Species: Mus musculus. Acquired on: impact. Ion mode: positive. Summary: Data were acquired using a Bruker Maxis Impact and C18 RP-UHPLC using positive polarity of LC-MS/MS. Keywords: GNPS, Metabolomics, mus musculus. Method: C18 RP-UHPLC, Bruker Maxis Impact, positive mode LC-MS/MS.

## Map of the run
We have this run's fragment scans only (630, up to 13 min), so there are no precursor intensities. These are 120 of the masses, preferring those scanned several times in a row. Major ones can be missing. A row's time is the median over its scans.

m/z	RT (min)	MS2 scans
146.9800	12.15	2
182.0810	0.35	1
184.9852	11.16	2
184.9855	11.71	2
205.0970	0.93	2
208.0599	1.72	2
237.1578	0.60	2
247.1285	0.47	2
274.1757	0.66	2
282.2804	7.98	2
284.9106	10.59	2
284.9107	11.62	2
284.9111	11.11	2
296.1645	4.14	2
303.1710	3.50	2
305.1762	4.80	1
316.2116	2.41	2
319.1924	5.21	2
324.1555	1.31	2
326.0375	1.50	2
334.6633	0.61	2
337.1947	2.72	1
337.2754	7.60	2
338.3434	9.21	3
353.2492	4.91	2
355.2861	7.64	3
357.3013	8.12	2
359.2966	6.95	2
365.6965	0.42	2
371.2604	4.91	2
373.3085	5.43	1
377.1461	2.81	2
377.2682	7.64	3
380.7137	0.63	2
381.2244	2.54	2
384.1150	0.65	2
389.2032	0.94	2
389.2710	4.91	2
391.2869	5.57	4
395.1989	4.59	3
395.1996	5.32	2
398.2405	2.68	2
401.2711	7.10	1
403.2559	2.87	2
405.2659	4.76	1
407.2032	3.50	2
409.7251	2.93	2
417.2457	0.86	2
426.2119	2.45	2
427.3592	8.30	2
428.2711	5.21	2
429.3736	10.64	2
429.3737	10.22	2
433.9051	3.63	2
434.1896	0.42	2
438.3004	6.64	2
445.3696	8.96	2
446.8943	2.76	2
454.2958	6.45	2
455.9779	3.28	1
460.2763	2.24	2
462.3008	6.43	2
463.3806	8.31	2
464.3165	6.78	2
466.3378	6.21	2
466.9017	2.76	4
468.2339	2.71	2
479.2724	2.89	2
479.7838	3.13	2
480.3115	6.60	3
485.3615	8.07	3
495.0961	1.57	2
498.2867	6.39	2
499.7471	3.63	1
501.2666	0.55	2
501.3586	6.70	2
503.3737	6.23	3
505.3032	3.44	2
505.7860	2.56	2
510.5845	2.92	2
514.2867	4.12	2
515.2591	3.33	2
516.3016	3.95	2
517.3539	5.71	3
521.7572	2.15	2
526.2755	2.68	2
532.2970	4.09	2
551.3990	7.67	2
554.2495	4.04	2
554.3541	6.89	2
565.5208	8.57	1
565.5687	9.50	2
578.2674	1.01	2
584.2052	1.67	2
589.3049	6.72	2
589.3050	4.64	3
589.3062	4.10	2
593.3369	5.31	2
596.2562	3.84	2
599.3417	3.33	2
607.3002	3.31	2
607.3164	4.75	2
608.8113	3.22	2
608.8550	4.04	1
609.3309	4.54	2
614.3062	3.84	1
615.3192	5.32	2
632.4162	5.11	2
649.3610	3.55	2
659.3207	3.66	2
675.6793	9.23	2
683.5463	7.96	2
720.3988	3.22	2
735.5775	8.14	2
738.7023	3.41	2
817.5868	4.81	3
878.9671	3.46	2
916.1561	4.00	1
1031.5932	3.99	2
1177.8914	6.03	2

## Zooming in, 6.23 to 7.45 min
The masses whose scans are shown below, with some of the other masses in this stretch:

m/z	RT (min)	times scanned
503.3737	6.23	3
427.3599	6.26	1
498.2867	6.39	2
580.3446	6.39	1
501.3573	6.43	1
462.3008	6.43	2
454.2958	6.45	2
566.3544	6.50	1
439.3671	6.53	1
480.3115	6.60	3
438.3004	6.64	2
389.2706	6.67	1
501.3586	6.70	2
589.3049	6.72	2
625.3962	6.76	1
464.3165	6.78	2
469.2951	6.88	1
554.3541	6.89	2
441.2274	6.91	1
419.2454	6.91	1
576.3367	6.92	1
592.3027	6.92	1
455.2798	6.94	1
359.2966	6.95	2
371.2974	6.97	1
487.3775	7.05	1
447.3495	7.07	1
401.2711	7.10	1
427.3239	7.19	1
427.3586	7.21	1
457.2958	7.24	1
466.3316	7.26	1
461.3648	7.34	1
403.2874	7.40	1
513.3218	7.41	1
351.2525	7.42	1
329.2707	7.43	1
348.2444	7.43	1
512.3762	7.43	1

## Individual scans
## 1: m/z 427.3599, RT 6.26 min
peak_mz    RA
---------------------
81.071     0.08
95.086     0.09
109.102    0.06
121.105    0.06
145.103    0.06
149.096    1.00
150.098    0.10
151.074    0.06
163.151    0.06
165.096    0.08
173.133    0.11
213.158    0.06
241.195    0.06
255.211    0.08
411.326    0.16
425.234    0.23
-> Ion formula probably C29H47O2+. (p = 0.77).
Peaks: 81.071 C6H9+; 95.086 C7H11+; 109.102 C8H13+; 149.096 C10H13O+; 173.133 C13H17+; 241.195 C18H25+; 255.211 C19H27+; 411.326 C28H43O2+ loss of CH4
Ranked candidates for C29H46O2 [M+H]+: Cholesta-3,5-dien-3-ol acetate, CC(=O)OC1=CC2=CCC3C(CCC4(C)C(C(C)CCCC(C)C)CCC34)C2(C)CC1, p=29%; CC(C)=CCCC(C)=CCCC(C)=CCCC1(C)CCC2=C(C)C(O)C(C)C(C)=C2O1, p=5%; CC(C)=CCCC(C)=CCCC(C)=CCCC1(C)CCC2=C(O1)C(C)=C(C)C(O)C2C, p=4%; something else, p=62%

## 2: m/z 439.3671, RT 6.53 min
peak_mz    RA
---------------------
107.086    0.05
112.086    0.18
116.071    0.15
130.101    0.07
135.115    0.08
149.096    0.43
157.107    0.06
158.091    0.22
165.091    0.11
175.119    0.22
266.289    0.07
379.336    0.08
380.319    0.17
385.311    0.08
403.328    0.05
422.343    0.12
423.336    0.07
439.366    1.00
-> A weak lead: FA 18:1 amide of arginine, C24H46N4O3, [M+H]+. (p = 0.59).
Peaks: 107.086 C8H11+; 112.086 C5H10N3+; 116.071 C5H10NO2+; 149.096 C10H13O+; 165.091 C10H13O2+; 175.119 C6H15N4O2+; 380.319 C23H42NO3+ loss of CH5N3; 385.311 C24H39N3O+•; 423.336 C23H43N4O3+ loss of CH4; 439.366 C24H47N4O3+ precursor

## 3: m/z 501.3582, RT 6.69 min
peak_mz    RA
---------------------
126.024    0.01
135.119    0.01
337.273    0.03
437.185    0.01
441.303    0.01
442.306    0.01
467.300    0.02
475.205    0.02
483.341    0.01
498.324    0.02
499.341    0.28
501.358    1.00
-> Ion formula probably C29H50NaO5+.

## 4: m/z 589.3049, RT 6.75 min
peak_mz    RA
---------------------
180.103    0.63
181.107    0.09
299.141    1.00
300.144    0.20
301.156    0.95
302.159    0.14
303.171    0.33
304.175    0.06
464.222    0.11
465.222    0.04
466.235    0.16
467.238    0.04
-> Tentatively C=CC1=C(C)C(Cc2[nH]c(Cc3[nH]c(C=C4NC(=O)C(C)=C4CC)c(C)c3CCC(=O)O)c(CCC(=O)O)c2C)NC1=O or a related isomer (C33H40N4O6, [M+H]+). (p = 0.51). Class: Tetrapyrroles and derivatives.
Peaks: 180.103 C10H14NO2+; 299.141 C17H19N2O3+; 301.156 C17H21N2O3+; 303.171 C17H23N2O3+; 466.235 C26H32N3O5+

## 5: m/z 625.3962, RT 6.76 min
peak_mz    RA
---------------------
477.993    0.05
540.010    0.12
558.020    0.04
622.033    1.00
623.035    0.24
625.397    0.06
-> Ion formula C32H58NaO10+; adduct and structure open. This ion alone may not settle the call. Some main peaks are unassigned, so the spectrum may be mixed.

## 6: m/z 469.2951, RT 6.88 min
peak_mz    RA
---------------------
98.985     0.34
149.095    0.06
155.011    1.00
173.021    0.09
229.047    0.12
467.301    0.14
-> A weak lead: LPG O-16:1, C22H45O8P, [M+H]+. (p = 0.69).
Peaks: 98.985 H4O4P+; 155.011 C3H8O5P+; 173.021 C3H10O6P+; 229.047 C6H14O7P+

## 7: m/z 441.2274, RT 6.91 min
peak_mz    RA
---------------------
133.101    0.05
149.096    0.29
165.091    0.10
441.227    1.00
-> [M+Na]+ of C24H34O6, probably COCC(Cc1ccc(OC)c(OC)c1)C(COC)Cc1ccc(OC)c(OC)c1. A better scan would help confirm this. (p = 0.81).
Peaks: 133.101 C10H13+; 149.096 C10H13O+; 165.091 C10H13O2+; 441.227 C24H34NaO6+ precursor
Ranked candidates for C24H34O6 [M+Na]+: COCC(Cc1ccc(OC)c(OC)c1)C(COC)Cc1ccc(OC)c(OC)c1, p=81%; something else, p=19%

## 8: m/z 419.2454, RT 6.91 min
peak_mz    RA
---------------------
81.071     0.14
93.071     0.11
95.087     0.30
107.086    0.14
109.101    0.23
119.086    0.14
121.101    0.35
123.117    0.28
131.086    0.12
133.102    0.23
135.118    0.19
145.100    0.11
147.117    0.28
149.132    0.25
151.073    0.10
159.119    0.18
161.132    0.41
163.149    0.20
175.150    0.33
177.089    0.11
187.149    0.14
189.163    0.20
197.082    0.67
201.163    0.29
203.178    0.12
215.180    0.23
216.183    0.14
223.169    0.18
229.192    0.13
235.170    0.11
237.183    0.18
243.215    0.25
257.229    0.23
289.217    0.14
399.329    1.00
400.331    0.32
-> Appears at about the same time as scan 7, and the two masses fit one molecule, C24H34O6, as [M+Na]+ there and [M+H]+ here. So this ion is probably C24H35O6+.
Peaks: 81.071 C6H9+; 93.071 C7H9+; 107.086 C8H11+; 109.101 C8H13+; 119.086 C9H11+; 121.101 C9H13+; 123.117 C9H15+; 131.086 C10H11+; 133.102 C10H13+; 135.118 C10H15+; 147.117 C11H15+; 149.132 C11H17+; 161.132 C12H17+; 163.149 C12H19+; 175.150 C13H19+; 187.149 C14H19+; 189.163 C14H21+; 197.082 C10H13O4+; 201.163 C15H21+; 215.180 C16H23+; 223.169 C14H23O2+; 235.170 C15H23O2+; 257.229 C19H29+; 289.217 C19H29O2+

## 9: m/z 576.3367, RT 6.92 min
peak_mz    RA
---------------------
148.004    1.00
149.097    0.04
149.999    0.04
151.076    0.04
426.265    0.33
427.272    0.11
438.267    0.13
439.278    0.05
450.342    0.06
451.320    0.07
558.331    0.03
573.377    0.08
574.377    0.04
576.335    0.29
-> C30H51NNaO6S+; most likely C30H51NO6S as [M+Na]+. No structure assigned. (p = 0.74). Class: Prenol lipids.
Peaks: 149.097 C10H13O+; 149.999 C5H5NNaOS+; 450.342 C27H48NO2S+; 576.335 C30H51NNaO6S+ precursor
Ranked candidates for C30H51NO6S [M+Na]+: Cc1c(O)cc2c(c1C)OC(C)(CCCC(C)CCCC(C)CCCC(C)C(=O)NCCS(=O)(=O)O)CC2 (in silico), p=20%; something else, p=80%

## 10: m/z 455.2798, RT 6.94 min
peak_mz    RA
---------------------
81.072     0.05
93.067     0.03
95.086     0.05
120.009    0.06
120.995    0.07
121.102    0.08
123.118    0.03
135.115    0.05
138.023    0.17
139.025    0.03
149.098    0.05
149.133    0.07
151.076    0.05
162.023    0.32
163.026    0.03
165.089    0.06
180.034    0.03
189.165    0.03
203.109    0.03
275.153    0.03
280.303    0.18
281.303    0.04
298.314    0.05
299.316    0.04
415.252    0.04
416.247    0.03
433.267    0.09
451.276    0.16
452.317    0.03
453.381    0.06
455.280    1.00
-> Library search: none. No formula scored well. Low-mass fragments fit 149.133 C11H17+, 123.118 C9H15+, 121.102 C9H13+, 95.086 C7H11+.

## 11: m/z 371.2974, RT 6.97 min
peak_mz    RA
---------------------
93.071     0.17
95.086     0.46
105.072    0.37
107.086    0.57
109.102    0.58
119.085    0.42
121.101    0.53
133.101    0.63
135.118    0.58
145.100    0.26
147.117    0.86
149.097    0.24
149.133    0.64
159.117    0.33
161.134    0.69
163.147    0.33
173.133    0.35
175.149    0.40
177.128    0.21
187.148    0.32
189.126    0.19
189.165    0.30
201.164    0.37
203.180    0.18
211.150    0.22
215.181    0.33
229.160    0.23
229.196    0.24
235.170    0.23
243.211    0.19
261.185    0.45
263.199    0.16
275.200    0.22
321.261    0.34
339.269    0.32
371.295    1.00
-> Likely Methyl Deoxycholate, COC(=O)CCC(C)C1CCC2C3CCC4CC(O)CCC4(C)C3CC(O)C12C or a close isomer (C25H42O4, [M+H-2H2O]+). (p = 0.83). Class: Steroids and steroid derivatives.
Peaks: 93.071 C7H9+; 95.086 C7H11+; 107.086 C8H11+; 109.102 C8H13+; 119.085 C9H11+; 121.101 C9H13+; 133.101 C10H13+; 135.118 C10H15+; 147.117 C11H15+; 149.097 C10H13O+; 149.133 C11H17+; 159.117 C12H15+; 161.134 C12H17+; 173.133 C13H17+; 175.149 C13H19+; 177.128 C12H17O+; 187.148 C14H19+; 189.165 C14H21+; 201.164 C15H21+; 203.180 C15H23+; 211.150 C16H19+; 215.181 C16H23+; 229.160 C16H21O+; 229.196 C17H25+; 235.170 C15H23O2+; 243.211 C18H27+; 261.185 C17H25O2+; 275.200 C18H27O2+ loss of C7H12; 321.261 C24H33+; 339.269 C24H35O+ loss of CH4O; 371.295 C25H39O2+ precursor
Ranked candidates: Methyl Deoxycholate, COC(=O)CCC(C)C1CCC2C3CCC4CC(O)CCC4(C)C3CC(O)C12C as [M+H-2H2O]+, p=48%; COC(=O)CCC(C)C1CCC2C3C(O)CC4CC(O)CCC4(C)C3CCC12C as [M+H-2H2O]+, p=6%; COC(=O)CCC(C)C1CCC2C3CCC4C=CCCC4(C)C3CC(O)C12C as [M+H-H2O]+, p=5%; COC(=O)CCC(C)C1CCC2C3CCC4CC(O)CCC4(C)C3C(O)CC12C as [M+H-2H2O]+, p=5%; CC(CCC(=O)O)C1(C)CCC2C3C(O)CC4CC(O)CCC4(C)C3CCC21C as [M+H-2H2O]+, p=3%; something else, p=33%

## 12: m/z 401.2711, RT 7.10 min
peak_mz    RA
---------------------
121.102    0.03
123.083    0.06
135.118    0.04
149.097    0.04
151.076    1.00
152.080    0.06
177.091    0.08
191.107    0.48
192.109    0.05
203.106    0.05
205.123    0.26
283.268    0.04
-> Tentatively 11'-carboxy-gamma-tocotrienol, CC(=CCCC1(C)CCc2cc(O)c(C)c(C)c2O1)CCC=C(C)CCC(=O)O (C25H36O4, [M+H]+). (p = 0.57). Class: Prenol lipids.
Peaks: 135.118 C10H15+; 151.076 C9H11O2+; 177.091 C11H13O2+; 191.107 C12H15O2+; 205.123 C13H17O2+
Ranked candidates for C25H36O4 [M+H]+: 11'-carboxy-gamma-tocotrienol, CC(=CCCC1(C)CCc2cc(O)c(C)c(C)c2O1)CCC=C(C)CCC(=O)O, p=57%; something else, p=43%

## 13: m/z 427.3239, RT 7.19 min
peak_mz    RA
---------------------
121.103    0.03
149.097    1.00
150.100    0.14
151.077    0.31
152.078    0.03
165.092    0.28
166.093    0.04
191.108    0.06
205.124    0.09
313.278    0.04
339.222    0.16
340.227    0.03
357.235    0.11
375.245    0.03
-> Ion formula probably C28H43O3+. A better scan would help confirm this. (p = 0.80).
Peaks: 149.097 C10H13O+; 151.077 C9H11O2+; 165.092 C10H13O2+; 191.108 C12H15O2+; 205.124 C13H17O2+
Ranked candidates for C28H42O3 [M+H]+: 13'-Hydroxy-gamma-tocotrienol, CC(=CCCC(C)=CCCC(C)=CCCC1(C)CCc2cc(O)c(C)c(C)c2O1)CO, p=21%; something else, p=79%

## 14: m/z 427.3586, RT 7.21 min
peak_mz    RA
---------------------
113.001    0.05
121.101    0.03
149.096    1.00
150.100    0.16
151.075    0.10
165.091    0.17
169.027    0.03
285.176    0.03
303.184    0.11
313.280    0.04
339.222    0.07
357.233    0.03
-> Ion formula C29H47O2+; adduct and structure open. (p = 0.94). Class: Prenol lipids. A better scan would help confirm this.
Peaks: 149.096 C10H13O+; 151.075 C9H11O2+; 165.091 C10H13O2+
Ranked candidates for C29H46O2 [M+H]+: CC(C)=CCCC(C)=CCCC(C)CCCC1(C)CCc2c(C)c(O)c(C)c(C)c2O1, p=38%; CC(C)=CCCC(C)=CCCC(C)=CCCC(C)CCc1c(C)c(O)c(C)c(C)c1O, p=5%; something else, p=57%

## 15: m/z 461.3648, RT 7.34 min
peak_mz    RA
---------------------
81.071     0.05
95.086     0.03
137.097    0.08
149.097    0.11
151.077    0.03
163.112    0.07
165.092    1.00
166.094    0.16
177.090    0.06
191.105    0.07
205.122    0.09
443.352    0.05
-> C29H49O4+; most likely C29H48O4 as [M+H]+. No structure assigned. (p = 0.83).
Peaks: 137.097 C9H13O+; 149.097 C10H13O+; 163.112 C11H15O+; 165.092 C10H13O2+; 205.122 C13H17O2+; 443.352 C29H47O3+ loss of H2O

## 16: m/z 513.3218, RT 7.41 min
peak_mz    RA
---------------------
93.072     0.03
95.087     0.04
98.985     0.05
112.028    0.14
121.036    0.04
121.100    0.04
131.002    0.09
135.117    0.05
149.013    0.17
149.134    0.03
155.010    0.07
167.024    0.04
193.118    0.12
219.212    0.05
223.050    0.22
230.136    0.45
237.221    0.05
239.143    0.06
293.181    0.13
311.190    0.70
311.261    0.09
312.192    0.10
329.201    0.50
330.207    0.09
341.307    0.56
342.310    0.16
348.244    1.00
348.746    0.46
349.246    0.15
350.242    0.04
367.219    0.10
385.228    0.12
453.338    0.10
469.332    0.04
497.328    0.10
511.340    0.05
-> Probably LPG 18:0, C24H49O9P, as [M+H]+. Some main peaks are unassigned, so the spectrum may be mixed.

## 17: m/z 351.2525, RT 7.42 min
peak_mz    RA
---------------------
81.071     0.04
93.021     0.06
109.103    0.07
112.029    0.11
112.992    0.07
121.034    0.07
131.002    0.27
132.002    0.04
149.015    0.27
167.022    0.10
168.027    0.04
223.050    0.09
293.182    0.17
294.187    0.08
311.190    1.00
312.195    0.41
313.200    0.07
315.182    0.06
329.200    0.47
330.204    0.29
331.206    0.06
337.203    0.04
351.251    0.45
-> Ion formula C19H36NaO4+; adduct and structure open. This ion alone may not settle the call. Some main peaks are unassigned, so the spectrum may be mixed.

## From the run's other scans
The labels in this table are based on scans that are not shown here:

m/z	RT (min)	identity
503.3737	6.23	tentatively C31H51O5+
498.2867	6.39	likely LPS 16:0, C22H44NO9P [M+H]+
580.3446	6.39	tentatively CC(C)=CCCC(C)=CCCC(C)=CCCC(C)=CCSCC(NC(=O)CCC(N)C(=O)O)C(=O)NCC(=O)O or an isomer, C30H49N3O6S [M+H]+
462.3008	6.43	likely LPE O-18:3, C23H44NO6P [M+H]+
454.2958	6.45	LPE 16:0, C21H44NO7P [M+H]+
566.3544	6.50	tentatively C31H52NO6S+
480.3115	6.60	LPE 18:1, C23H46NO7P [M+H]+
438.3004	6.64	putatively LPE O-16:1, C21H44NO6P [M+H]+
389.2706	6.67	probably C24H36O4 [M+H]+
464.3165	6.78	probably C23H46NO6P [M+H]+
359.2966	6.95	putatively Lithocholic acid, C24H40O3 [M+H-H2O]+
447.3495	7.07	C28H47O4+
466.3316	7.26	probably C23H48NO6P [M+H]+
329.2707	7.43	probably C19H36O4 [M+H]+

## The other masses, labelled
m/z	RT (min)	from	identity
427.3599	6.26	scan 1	tentatively C29H47O2+
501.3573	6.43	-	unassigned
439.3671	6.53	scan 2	tentatively FA 18:1 amide of arginine, C24H46N4O3 [M+H]+
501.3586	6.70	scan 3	tentatively C29H50NaO5+
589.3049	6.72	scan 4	tentatively C=CC1=C(C)C(Cc2[nH]c(Cc3[nH]c(C=C4NC(=O)C(C)=C4CC)c(C)c3CCC(=O)O)c(CCC(=O)O)c2C)NC1=O or an isomer, C33H40N4O6 [M+H]+
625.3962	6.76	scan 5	probably C32H58NaO10+ (the spectrum may be mixed)
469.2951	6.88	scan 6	tentatively LPG O-16:1, C22H45O8P [M+H]+
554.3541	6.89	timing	probably [M+H]+ of the molecule that gives 576.3367 (C30H51NO6S)
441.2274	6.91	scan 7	likely COCC(Cc1ccc(OC)c(OC)c1)C(COC)Cc1ccc(OC)c(OC)c1, C24H34O6 [M+Na]+
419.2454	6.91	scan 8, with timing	probably [M+H]+ of the molecule that gives 441.2274 (C24H34O6)
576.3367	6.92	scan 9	probably C30H51NO6S [M+Na]+
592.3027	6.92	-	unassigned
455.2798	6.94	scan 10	unassigned
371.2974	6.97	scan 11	likely Methyl Deoxycholate or an isomer, C25H42O4 [M+H-2H2O]+
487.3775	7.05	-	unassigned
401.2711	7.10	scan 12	tentatively 11'-carboxy-gamma-tocotrienol, C25H36O4 [M+H]+
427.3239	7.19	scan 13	tentatively C28H43O3+
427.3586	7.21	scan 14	probably C29H47O2+
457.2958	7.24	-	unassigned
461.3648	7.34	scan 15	probably C29H48O4 [M+H]+
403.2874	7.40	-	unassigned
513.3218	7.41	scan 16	likely LPG 18:0, C24H49O9P [M+H]+ (the spectrum may be mixed)
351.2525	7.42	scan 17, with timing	probably [M+Na]+ of the molecule that gives 329.2707 (C19H36O4)
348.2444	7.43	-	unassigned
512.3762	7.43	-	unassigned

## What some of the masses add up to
- At 6.91 min, 2 masses probably come from one molecule, likely COCC(Cc1ccc(OC)c(OC)c1)C(COC)Cc1ccc(OC)c(OC)c1 (C24H34O6): 441.2274 [M+Na]+ and 419.2454 [M+H]+.
- At 6.92 min, 2 masses probably come from one molecule, C30H51NO6S: 576.3367 [M+Na]+ and 554.3541 [M+H]+.
- At 7.43 min, 2 masses probably come from one molecule, C19H36O4: 329.2707 [M+H]+ and 351.2525 [M+Na]+.